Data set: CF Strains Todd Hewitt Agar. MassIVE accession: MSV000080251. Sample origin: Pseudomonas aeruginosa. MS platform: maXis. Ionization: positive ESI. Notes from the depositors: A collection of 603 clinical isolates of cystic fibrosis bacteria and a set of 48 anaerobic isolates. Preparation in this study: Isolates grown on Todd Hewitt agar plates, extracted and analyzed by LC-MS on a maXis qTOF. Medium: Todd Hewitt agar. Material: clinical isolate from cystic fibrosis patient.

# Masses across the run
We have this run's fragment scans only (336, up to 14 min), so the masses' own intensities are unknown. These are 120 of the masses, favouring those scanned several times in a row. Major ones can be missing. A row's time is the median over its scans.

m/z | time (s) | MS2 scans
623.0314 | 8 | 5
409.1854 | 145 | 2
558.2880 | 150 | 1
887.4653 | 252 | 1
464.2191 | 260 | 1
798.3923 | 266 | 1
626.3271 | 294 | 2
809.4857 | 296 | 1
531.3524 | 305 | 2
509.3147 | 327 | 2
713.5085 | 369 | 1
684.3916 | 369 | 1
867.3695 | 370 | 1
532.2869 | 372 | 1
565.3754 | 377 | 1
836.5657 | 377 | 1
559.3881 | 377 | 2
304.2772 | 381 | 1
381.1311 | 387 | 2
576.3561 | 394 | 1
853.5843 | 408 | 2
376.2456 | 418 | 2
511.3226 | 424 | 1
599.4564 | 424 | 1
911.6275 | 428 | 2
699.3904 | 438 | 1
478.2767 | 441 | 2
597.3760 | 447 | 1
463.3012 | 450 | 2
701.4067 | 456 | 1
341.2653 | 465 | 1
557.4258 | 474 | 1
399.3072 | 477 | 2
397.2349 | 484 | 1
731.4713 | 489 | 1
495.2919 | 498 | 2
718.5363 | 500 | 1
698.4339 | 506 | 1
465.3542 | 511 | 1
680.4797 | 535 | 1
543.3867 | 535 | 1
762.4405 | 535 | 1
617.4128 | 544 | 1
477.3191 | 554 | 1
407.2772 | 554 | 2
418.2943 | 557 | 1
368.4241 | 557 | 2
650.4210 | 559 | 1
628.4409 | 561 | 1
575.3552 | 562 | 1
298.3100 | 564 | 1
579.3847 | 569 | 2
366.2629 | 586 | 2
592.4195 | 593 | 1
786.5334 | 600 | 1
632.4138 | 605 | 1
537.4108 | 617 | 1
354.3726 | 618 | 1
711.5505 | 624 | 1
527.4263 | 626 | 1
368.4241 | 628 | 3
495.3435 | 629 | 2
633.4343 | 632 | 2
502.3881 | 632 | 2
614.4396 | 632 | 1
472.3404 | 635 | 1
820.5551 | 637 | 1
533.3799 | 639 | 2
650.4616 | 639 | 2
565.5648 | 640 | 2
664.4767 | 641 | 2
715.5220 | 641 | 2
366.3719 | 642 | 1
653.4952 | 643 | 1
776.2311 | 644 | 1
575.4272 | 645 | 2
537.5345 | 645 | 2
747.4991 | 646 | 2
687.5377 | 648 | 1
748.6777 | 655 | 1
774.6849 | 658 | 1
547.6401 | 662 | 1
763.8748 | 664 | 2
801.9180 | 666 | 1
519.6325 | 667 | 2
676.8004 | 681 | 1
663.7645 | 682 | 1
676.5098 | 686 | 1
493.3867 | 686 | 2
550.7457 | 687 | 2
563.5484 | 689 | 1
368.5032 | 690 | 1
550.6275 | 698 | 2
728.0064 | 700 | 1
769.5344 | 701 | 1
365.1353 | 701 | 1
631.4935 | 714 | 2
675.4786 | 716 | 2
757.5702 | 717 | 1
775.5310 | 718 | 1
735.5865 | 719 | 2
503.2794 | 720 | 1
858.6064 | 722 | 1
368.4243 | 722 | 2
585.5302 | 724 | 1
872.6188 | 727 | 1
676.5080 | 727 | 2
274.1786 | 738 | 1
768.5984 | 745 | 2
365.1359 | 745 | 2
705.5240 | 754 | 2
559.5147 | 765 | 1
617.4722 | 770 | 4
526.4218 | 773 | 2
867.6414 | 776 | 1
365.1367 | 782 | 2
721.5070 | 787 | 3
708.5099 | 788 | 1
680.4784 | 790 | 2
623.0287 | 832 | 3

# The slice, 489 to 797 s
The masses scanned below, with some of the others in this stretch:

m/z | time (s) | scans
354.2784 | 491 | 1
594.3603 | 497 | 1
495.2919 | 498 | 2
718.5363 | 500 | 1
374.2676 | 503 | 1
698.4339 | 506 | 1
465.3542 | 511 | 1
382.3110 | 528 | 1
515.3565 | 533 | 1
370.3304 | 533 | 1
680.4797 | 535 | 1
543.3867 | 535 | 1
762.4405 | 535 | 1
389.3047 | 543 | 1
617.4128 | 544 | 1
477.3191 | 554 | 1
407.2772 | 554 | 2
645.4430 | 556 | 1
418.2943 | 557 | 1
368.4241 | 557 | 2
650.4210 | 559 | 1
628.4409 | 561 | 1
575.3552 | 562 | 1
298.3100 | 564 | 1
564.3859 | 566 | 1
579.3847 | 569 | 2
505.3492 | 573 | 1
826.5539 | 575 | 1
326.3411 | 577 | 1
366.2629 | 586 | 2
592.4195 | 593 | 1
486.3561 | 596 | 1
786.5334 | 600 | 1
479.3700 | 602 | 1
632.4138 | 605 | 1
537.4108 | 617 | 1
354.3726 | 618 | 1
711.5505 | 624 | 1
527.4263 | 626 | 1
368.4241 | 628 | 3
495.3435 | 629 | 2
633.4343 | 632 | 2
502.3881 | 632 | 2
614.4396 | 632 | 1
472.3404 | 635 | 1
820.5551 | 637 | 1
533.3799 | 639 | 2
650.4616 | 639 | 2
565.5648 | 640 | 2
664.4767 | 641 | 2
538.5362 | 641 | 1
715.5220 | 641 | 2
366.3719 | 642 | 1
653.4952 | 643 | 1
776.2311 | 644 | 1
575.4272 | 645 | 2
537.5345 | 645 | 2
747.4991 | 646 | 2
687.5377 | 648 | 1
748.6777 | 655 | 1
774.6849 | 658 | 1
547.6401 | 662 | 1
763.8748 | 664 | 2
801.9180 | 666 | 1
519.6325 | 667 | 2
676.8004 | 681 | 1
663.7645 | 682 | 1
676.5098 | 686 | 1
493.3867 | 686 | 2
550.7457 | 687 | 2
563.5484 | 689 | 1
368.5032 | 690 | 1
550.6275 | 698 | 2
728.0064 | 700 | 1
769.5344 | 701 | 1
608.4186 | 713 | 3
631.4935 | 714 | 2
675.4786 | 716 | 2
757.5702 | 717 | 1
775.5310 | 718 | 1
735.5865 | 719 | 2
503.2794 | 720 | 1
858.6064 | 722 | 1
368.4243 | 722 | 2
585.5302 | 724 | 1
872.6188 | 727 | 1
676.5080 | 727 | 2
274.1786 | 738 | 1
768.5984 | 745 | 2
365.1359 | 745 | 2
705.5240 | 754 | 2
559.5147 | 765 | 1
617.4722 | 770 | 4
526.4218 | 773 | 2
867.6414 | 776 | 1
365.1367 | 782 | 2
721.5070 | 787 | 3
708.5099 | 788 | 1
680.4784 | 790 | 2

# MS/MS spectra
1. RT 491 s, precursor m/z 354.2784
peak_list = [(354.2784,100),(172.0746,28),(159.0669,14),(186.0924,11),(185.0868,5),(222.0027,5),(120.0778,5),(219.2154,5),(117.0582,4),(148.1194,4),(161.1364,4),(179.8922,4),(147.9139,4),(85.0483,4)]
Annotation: The ion is C24H36NO+.

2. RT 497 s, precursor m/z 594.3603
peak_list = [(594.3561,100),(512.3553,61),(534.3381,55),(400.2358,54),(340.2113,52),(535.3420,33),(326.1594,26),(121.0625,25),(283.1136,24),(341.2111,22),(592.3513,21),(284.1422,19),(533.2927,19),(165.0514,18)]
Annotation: Neutral losses: C2H4O2 to 534.3381.

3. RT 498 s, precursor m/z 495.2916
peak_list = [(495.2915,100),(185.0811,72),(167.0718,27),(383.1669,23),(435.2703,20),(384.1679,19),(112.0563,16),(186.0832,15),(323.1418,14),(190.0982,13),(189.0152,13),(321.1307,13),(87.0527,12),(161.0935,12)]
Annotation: Neutral losses: C2H4O2 to 435.2703.

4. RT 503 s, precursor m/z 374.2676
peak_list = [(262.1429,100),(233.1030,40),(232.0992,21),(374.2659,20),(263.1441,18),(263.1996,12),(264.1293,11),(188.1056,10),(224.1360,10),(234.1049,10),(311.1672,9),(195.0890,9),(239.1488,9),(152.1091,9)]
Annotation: Ion formula probably C23H36NO3+.
Assigned peaks: 188.1056: C12H14NO+; 262.1429: C15H20NO3+; 263.1996: C17H27O2+; 374.2659: C23H36NO3+ (precursor)

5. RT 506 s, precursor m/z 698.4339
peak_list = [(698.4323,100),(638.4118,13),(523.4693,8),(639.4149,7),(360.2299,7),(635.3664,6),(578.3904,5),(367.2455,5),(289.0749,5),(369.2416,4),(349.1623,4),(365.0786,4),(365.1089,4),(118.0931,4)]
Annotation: Neutral losses: C2H4O2 to 638.4118.

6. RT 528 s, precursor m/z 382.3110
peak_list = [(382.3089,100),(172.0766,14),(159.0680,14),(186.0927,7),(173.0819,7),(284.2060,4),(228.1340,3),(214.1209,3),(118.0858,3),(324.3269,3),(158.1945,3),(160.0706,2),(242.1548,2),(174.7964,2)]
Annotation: Ion formula probably C26H40NO+.

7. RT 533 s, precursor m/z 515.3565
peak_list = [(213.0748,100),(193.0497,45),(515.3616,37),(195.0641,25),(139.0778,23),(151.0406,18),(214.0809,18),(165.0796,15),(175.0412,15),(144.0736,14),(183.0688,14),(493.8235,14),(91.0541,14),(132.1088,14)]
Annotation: By mass alone: 91.0541 C7H7+.

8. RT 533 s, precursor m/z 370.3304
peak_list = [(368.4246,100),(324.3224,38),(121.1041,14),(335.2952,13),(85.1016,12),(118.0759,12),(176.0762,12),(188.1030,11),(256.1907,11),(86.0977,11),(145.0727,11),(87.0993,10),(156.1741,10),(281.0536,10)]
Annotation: Ion formula probably C22H44NO3+.

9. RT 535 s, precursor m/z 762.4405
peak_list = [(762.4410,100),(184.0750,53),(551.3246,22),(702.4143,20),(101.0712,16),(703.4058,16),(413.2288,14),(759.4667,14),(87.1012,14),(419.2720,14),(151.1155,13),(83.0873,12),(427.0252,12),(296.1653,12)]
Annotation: Neutral losses: C2H4O2 to 702.4143. By mass alone: 101.0712 C4H9N2O+.

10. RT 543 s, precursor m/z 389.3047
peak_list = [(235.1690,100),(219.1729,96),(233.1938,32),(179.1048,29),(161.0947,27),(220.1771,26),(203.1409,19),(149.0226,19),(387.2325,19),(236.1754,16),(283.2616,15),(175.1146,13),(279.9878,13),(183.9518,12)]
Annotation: Ion formula probably C25H41O3+.
Assigned peaks: 149.0226: C8H5O3+; 161.0947: C11H13O+; 179.1048: C11H15O2+; 203.1409: C14H19O+; 219.1729: C15H23O+; 235.1690: C15H23O2+; 283.2616: C18H35O2+

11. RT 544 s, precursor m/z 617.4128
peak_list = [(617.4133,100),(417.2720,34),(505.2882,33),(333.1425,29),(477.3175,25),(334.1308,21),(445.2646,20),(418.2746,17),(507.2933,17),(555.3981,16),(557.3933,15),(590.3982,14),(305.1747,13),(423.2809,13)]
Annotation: Neutral losses: HCN to 590.3982, C2H4O2 to 557.3933.

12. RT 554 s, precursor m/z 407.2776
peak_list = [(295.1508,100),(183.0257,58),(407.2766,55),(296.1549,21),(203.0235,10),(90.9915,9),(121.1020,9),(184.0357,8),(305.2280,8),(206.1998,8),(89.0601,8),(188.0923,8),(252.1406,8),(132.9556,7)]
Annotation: Ion formula probably C24H39O5+.
Candidates for C24H38O5 [M+H]+, with the chance of each: bis(2-ethylhexyl) 4-hydroxybenzene-1,2-dicarboxylate, CCCCC(CC)COC(=O)c1ccc(O)cc1C(=O)OCC(CC)CCCC (0.38); none of these (0.62)
Assigned peaks: 121.1020: C9H13+; 295.1508: C16H23O5+; 305.2280: C23H29+; 407.2766: C24H39O5+ (precursor)

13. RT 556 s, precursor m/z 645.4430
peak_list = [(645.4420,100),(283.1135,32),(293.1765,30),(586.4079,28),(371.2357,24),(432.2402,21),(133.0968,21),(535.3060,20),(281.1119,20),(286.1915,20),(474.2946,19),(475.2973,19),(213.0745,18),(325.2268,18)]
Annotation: Ion formula probably C42H62O3P+. This ion alone may not settle the call.

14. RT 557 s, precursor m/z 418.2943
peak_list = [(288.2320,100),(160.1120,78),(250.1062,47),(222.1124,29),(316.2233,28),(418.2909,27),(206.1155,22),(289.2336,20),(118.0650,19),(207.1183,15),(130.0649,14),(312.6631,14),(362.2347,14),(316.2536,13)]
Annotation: Ion formula probably C25H40NO4+.
Assigned peaks: 118.0650: C8H8N+; 130.0649: C9H8N+; 160.1120: C11H14N+; 206.1155: C12H16NO2+; 222.1124: C12H16NO3+; 250.1062: C13H16NO4+; 288.2320: C19H30NO+; 418.2909: C25H40NO4+ (precursor)

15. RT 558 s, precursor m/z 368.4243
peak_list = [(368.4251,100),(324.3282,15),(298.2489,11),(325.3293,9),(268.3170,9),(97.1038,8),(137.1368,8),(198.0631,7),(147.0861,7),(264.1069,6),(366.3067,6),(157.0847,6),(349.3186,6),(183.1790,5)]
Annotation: Ion formula probably C25H54N+. This scan alone may not settle the call.

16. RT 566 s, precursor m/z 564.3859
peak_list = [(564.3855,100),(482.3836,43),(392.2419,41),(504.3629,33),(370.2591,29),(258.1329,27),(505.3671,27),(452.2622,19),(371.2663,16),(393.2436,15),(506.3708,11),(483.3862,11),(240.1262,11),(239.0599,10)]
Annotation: Neutral losses: C2H4O2 to 504.3629.

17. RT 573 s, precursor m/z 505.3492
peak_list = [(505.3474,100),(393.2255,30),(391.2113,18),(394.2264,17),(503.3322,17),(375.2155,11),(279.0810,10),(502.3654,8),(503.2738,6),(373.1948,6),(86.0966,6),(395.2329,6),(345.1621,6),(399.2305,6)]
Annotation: By mass alone: 86.0966 C5H12N+. Often a marker: 86.0966 (leucine or isoleucine immonium); isomers are possible.

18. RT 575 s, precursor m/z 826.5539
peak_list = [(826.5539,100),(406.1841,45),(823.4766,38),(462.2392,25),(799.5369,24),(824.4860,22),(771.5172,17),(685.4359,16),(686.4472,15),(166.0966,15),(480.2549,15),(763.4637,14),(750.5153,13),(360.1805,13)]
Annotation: Neutral losses: HCN to 799.5369.

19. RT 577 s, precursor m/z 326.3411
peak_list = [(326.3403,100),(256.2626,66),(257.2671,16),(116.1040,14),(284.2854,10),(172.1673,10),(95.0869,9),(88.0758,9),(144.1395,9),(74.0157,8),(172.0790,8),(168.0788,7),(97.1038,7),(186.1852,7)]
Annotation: [M+H]+ of C21H43NO; probably amylamine-C16:0, CCCCCCCCCCCCCCCC(=O)NCCCCC or a near isomer.

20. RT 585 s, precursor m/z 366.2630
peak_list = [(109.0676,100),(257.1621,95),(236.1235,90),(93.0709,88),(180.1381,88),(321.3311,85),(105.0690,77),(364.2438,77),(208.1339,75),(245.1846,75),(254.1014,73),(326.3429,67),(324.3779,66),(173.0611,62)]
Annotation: Ion formula probably C21H36NO4+. Some main peaks are unassigned, so the spectrum may be mixed.

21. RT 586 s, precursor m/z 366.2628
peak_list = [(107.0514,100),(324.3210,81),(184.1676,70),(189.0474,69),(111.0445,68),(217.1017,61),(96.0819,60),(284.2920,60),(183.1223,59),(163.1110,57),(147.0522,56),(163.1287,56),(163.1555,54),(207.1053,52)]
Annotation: Ion formula probably C21H36NO4+. Some main peaks are unassigned, so the spectrum may be mixed.

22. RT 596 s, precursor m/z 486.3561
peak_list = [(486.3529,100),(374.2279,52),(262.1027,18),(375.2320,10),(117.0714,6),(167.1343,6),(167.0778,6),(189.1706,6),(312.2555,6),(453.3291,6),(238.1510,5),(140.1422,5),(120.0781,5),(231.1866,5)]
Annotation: By mass alone: 140.1422 C9H18N+.

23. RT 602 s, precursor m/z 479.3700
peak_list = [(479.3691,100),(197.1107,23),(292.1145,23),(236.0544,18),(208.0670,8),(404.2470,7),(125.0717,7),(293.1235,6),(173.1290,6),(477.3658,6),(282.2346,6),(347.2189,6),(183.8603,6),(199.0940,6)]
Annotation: By mass alone: 125.0717 C6H9N2O+.

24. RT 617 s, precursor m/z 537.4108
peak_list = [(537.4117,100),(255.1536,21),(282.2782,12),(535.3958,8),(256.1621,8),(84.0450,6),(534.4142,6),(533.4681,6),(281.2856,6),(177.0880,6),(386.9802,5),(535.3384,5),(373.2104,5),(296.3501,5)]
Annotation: By mass alone: 84.0450 C4H6NO+. Often a marker: 84.0450 (glutamate or glutamine fragment); isomers are possible.

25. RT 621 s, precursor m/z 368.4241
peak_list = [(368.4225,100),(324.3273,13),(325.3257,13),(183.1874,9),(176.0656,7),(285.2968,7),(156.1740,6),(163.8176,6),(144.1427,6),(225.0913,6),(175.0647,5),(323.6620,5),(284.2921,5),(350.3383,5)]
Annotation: Ion formula probably C25H54N+. This scan alone may not settle the call.

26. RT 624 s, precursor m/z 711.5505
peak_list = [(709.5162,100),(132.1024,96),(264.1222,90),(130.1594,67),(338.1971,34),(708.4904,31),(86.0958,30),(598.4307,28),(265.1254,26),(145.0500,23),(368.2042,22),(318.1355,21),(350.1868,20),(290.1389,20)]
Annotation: By mass alone: 132.1024 C6H14NO2+, 130.1594 C8H20N+, 86.0958 C5H12N+. Often a marker: 86.0958 (leucine or isoleucine immonium); isomers are possible.

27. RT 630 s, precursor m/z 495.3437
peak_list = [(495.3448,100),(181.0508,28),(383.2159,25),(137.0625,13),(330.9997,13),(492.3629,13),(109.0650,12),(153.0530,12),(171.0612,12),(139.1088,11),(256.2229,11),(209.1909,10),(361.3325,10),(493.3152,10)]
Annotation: Ion formula probably C30H48NaO4+.

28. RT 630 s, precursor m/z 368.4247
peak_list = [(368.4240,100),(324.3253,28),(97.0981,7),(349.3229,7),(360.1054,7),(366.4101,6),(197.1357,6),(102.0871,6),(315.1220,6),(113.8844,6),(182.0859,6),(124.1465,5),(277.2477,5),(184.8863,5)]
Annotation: Ion formula probably C25H54N+.

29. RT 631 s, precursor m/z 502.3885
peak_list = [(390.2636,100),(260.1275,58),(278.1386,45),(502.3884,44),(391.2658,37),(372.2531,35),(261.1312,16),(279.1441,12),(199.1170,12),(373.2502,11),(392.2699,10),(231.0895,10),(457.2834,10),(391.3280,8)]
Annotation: Ion formula probably C31H52NO4+.
Assigned peaks: 260.1275: C15H18NO3+; 278.1386: C15H20NO4+; 372.2531: C23H34NO3+; 390.2636: C23H36NO4+; 502.3884: C31H52NO4+ (precursor)

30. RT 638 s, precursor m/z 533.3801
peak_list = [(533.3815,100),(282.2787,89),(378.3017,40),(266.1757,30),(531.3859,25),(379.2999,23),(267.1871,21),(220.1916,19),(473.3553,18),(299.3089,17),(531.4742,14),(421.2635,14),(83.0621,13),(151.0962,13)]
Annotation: Neutral losses: C2H4O2 to 473.3553.

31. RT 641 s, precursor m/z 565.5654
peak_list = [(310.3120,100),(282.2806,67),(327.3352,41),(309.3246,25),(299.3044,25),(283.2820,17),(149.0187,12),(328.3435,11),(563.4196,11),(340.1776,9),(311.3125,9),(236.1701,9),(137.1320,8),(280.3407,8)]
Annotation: Likely formula C36H72N2O2 ([M+H]+, ion C36H73N2O2+). Likely class: Fatty Acyls.
Candidates for C36H72N2O2 [M+H]+, with the chance of each: N-[2-(hexadecanoylamino)ethyl]octadecanamide, CCCCCCCCCCCCCCCCCC(=O)NCCNC(=O)CCCCCCCCCCCCCCC (0.18); N-[4-(hexadecanoylamino)butyl]hexadecanamide, CCCCCCCCCCCCCCCC(=O)NCCCCNC(=O)CCCCCCCCCCCCCCC (0.17); none of these (0.65)
Assigned peaks: 137.1320: C10H17+; 282.2806: C18H36NO+; 299.3044: C18H39N2O+; 309.3246: C20H41N2+; 310.3120: C20H40NO+; 327.3352: C20H43N2O+

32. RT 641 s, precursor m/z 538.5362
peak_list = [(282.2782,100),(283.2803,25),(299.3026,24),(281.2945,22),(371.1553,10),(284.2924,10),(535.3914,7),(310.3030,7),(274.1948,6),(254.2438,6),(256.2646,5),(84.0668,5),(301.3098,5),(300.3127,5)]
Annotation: Ion formula probably C34H69N2O2+. What was isolated is the M+1 isotope of that ion.

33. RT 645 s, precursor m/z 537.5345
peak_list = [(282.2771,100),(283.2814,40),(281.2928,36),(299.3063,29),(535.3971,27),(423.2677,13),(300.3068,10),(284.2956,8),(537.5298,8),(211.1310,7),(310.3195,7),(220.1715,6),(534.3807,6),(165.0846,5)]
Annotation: Likely formula C34H68N2O2 ([M+H]+, ion C34H69N2O2+).
Candidates for C34H68N2O2 [M+H]+, with the chance of each: N-[2-(hexadecanoylamino)ethyl]hexadecanamide, CCCCCCCCCCCCCCCC(=O)NCCNC(=O)CCCCCCCCCCCCCCC (0.29); 2-hexyl-N-[2-(2-hexyldecanoylamino)ethyl]decanamide, CCCCCCCCC(CCCCCC)C(=O)NCCNC(=O)C(CCCCCC)CCCCCCCC (0.05); none of these (0.66)
Assigned peaks: 281.2928: C18H37N2+; 282.2771: C18H36NO+; 284.2956: C18H38NO+; 299.3063: C18H39N2O+; 537.5298: C34H69N2O2+ (precursor)

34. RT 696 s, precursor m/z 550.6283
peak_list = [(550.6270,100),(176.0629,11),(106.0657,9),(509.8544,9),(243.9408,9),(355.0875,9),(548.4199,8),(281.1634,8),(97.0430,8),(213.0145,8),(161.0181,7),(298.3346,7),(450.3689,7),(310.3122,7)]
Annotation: Ion formula probably C38H80N+.

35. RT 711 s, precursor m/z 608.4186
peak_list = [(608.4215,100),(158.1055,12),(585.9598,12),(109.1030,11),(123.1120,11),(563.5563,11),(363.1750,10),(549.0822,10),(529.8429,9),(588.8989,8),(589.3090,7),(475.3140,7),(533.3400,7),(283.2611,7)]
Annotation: Ion formula probably C36H60NNaO3P+. This ion alone may not settle the call.

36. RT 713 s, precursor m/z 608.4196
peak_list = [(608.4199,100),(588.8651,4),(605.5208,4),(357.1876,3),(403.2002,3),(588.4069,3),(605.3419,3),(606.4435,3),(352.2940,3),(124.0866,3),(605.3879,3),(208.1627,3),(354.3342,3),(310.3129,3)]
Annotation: Ion formula probably C36H60NNaO3P+. This ion alone may not settle the call.

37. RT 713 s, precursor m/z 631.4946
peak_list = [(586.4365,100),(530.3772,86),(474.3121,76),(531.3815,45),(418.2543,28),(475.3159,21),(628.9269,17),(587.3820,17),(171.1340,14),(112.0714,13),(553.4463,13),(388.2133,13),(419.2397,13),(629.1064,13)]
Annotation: Neutral losses: C2H7N to 586.4365, C6H6 to 553.4463.

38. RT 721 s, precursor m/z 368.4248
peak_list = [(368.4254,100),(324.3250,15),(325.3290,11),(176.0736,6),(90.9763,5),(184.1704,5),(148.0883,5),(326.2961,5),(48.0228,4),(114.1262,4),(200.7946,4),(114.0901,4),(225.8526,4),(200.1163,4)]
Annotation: Ion formula probably C25H54N+. This scan alone may not settle the call.

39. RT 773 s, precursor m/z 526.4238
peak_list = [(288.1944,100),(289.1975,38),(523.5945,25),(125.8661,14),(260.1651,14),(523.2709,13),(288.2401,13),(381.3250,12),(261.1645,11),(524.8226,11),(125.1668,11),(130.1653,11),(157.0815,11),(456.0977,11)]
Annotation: Ion formula probably C34H56NO3+. This scan alone may not settle the call.

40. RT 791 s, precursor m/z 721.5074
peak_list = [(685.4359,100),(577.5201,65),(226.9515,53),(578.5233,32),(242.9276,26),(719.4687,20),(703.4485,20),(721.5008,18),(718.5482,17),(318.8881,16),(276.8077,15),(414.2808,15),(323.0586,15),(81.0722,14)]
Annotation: Ion formula probably C44H70N2O4P+. This ion alone may not settle the call. Some main peaks are unassigned, so the spectrum may be mixed.

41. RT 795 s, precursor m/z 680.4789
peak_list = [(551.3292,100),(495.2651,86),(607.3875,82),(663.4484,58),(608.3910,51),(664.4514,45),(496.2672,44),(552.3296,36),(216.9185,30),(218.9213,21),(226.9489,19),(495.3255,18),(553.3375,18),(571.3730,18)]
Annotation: Ion formula probably C42H67NO4P+.

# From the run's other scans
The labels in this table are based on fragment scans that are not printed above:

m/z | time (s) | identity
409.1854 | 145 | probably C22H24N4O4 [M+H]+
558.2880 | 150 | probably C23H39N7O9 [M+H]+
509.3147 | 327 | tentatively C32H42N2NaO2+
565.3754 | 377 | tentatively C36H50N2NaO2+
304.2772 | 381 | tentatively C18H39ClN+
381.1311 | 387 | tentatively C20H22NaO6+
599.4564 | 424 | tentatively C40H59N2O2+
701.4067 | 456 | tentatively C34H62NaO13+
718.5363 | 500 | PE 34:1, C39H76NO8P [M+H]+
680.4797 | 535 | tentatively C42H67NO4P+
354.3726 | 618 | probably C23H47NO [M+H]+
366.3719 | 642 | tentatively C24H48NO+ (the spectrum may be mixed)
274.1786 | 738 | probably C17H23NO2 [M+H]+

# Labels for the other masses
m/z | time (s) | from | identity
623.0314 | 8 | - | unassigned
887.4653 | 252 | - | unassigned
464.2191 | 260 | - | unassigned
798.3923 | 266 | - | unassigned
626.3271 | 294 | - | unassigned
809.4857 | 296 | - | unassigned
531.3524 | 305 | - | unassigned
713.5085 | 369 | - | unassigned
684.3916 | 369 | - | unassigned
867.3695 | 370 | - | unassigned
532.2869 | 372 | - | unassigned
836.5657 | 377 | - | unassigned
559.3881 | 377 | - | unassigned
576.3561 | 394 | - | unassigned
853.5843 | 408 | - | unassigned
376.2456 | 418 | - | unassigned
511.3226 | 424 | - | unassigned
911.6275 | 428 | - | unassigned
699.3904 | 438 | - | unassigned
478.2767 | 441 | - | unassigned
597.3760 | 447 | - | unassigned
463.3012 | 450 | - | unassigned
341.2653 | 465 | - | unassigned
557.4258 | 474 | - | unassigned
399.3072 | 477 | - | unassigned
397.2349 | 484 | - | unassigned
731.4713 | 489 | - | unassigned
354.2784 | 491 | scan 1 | probably C24H36NO+
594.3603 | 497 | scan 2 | unassigned
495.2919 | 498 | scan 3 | unassigned
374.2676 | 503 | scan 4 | tentatively C23H36NO3+
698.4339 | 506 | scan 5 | unassigned
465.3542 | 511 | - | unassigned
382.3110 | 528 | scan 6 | tentatively C26H40NO+
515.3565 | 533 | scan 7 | unassigned
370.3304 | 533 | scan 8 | tentatively C22H44NO3+
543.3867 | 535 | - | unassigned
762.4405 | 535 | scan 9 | unassigned
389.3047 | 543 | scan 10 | tentatively C25H41O3+
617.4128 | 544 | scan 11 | unassigned
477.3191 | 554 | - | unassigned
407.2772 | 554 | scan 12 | tentatively C24H39O5+
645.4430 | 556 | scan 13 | tentatively C42H62O3P+
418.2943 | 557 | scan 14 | tentatively C25H40NO4+
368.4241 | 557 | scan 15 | tentatively C25H54N+
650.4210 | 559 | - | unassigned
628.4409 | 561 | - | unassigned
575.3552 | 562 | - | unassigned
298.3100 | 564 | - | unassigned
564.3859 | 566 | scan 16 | unassigned
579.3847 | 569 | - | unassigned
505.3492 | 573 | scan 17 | unassigned
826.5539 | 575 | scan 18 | unassigned
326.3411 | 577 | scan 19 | likely amylamine-C16:0 or an isomer, C21H43NO [M+H]+, usually a lab contaminant
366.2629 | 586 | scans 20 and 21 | tentatively C21H36NO4+ (the spectrum may be mixed)
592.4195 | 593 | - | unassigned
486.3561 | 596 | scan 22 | unassigned
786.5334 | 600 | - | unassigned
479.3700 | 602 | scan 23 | unassigned
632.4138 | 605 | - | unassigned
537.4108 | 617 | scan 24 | unassigned
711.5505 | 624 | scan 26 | unassigned
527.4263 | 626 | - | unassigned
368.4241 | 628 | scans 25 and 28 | tentatively C25H54N+
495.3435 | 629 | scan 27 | tentatively C30H48NaO4+
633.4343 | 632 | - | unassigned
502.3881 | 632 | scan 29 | tentatively C31H52NO4+
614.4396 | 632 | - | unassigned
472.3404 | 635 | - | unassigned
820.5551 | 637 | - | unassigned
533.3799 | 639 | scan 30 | unassigned
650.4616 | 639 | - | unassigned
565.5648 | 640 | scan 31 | probably C36H72N2O2 [M+H]+
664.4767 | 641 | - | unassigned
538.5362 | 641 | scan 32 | perhaps an isotope peak of C34H69N2O2+
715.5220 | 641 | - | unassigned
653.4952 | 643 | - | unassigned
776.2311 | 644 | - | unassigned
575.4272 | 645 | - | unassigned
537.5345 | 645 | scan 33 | probably C34H68N2O2 [M+H]+
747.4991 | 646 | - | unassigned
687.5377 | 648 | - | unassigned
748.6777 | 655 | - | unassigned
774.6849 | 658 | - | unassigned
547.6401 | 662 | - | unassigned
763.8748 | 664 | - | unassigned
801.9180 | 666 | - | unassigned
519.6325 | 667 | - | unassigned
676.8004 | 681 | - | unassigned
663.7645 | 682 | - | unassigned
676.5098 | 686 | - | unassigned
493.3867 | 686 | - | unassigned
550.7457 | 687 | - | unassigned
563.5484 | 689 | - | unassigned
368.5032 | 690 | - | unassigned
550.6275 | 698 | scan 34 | tentatively C38H80N+
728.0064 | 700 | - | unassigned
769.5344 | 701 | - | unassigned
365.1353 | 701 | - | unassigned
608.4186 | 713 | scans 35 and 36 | tentatively C36H60NNaO3P+
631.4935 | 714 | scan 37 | unassigned
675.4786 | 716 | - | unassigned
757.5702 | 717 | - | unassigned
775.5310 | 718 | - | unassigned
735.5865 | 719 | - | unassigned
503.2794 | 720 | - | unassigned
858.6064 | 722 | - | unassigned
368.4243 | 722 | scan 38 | tentatively C25H54N+
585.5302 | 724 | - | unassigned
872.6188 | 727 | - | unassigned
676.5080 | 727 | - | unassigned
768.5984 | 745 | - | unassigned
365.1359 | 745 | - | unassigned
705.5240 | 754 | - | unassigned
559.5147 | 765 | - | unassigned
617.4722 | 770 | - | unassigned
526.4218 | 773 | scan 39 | tentatively C34H56NO3+
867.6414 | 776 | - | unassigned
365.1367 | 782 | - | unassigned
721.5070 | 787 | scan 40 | tentatively C44H70N2O4P+ (the spectrum may be mixed)
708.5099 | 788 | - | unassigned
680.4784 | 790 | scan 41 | tentatively C42H67NO4P+
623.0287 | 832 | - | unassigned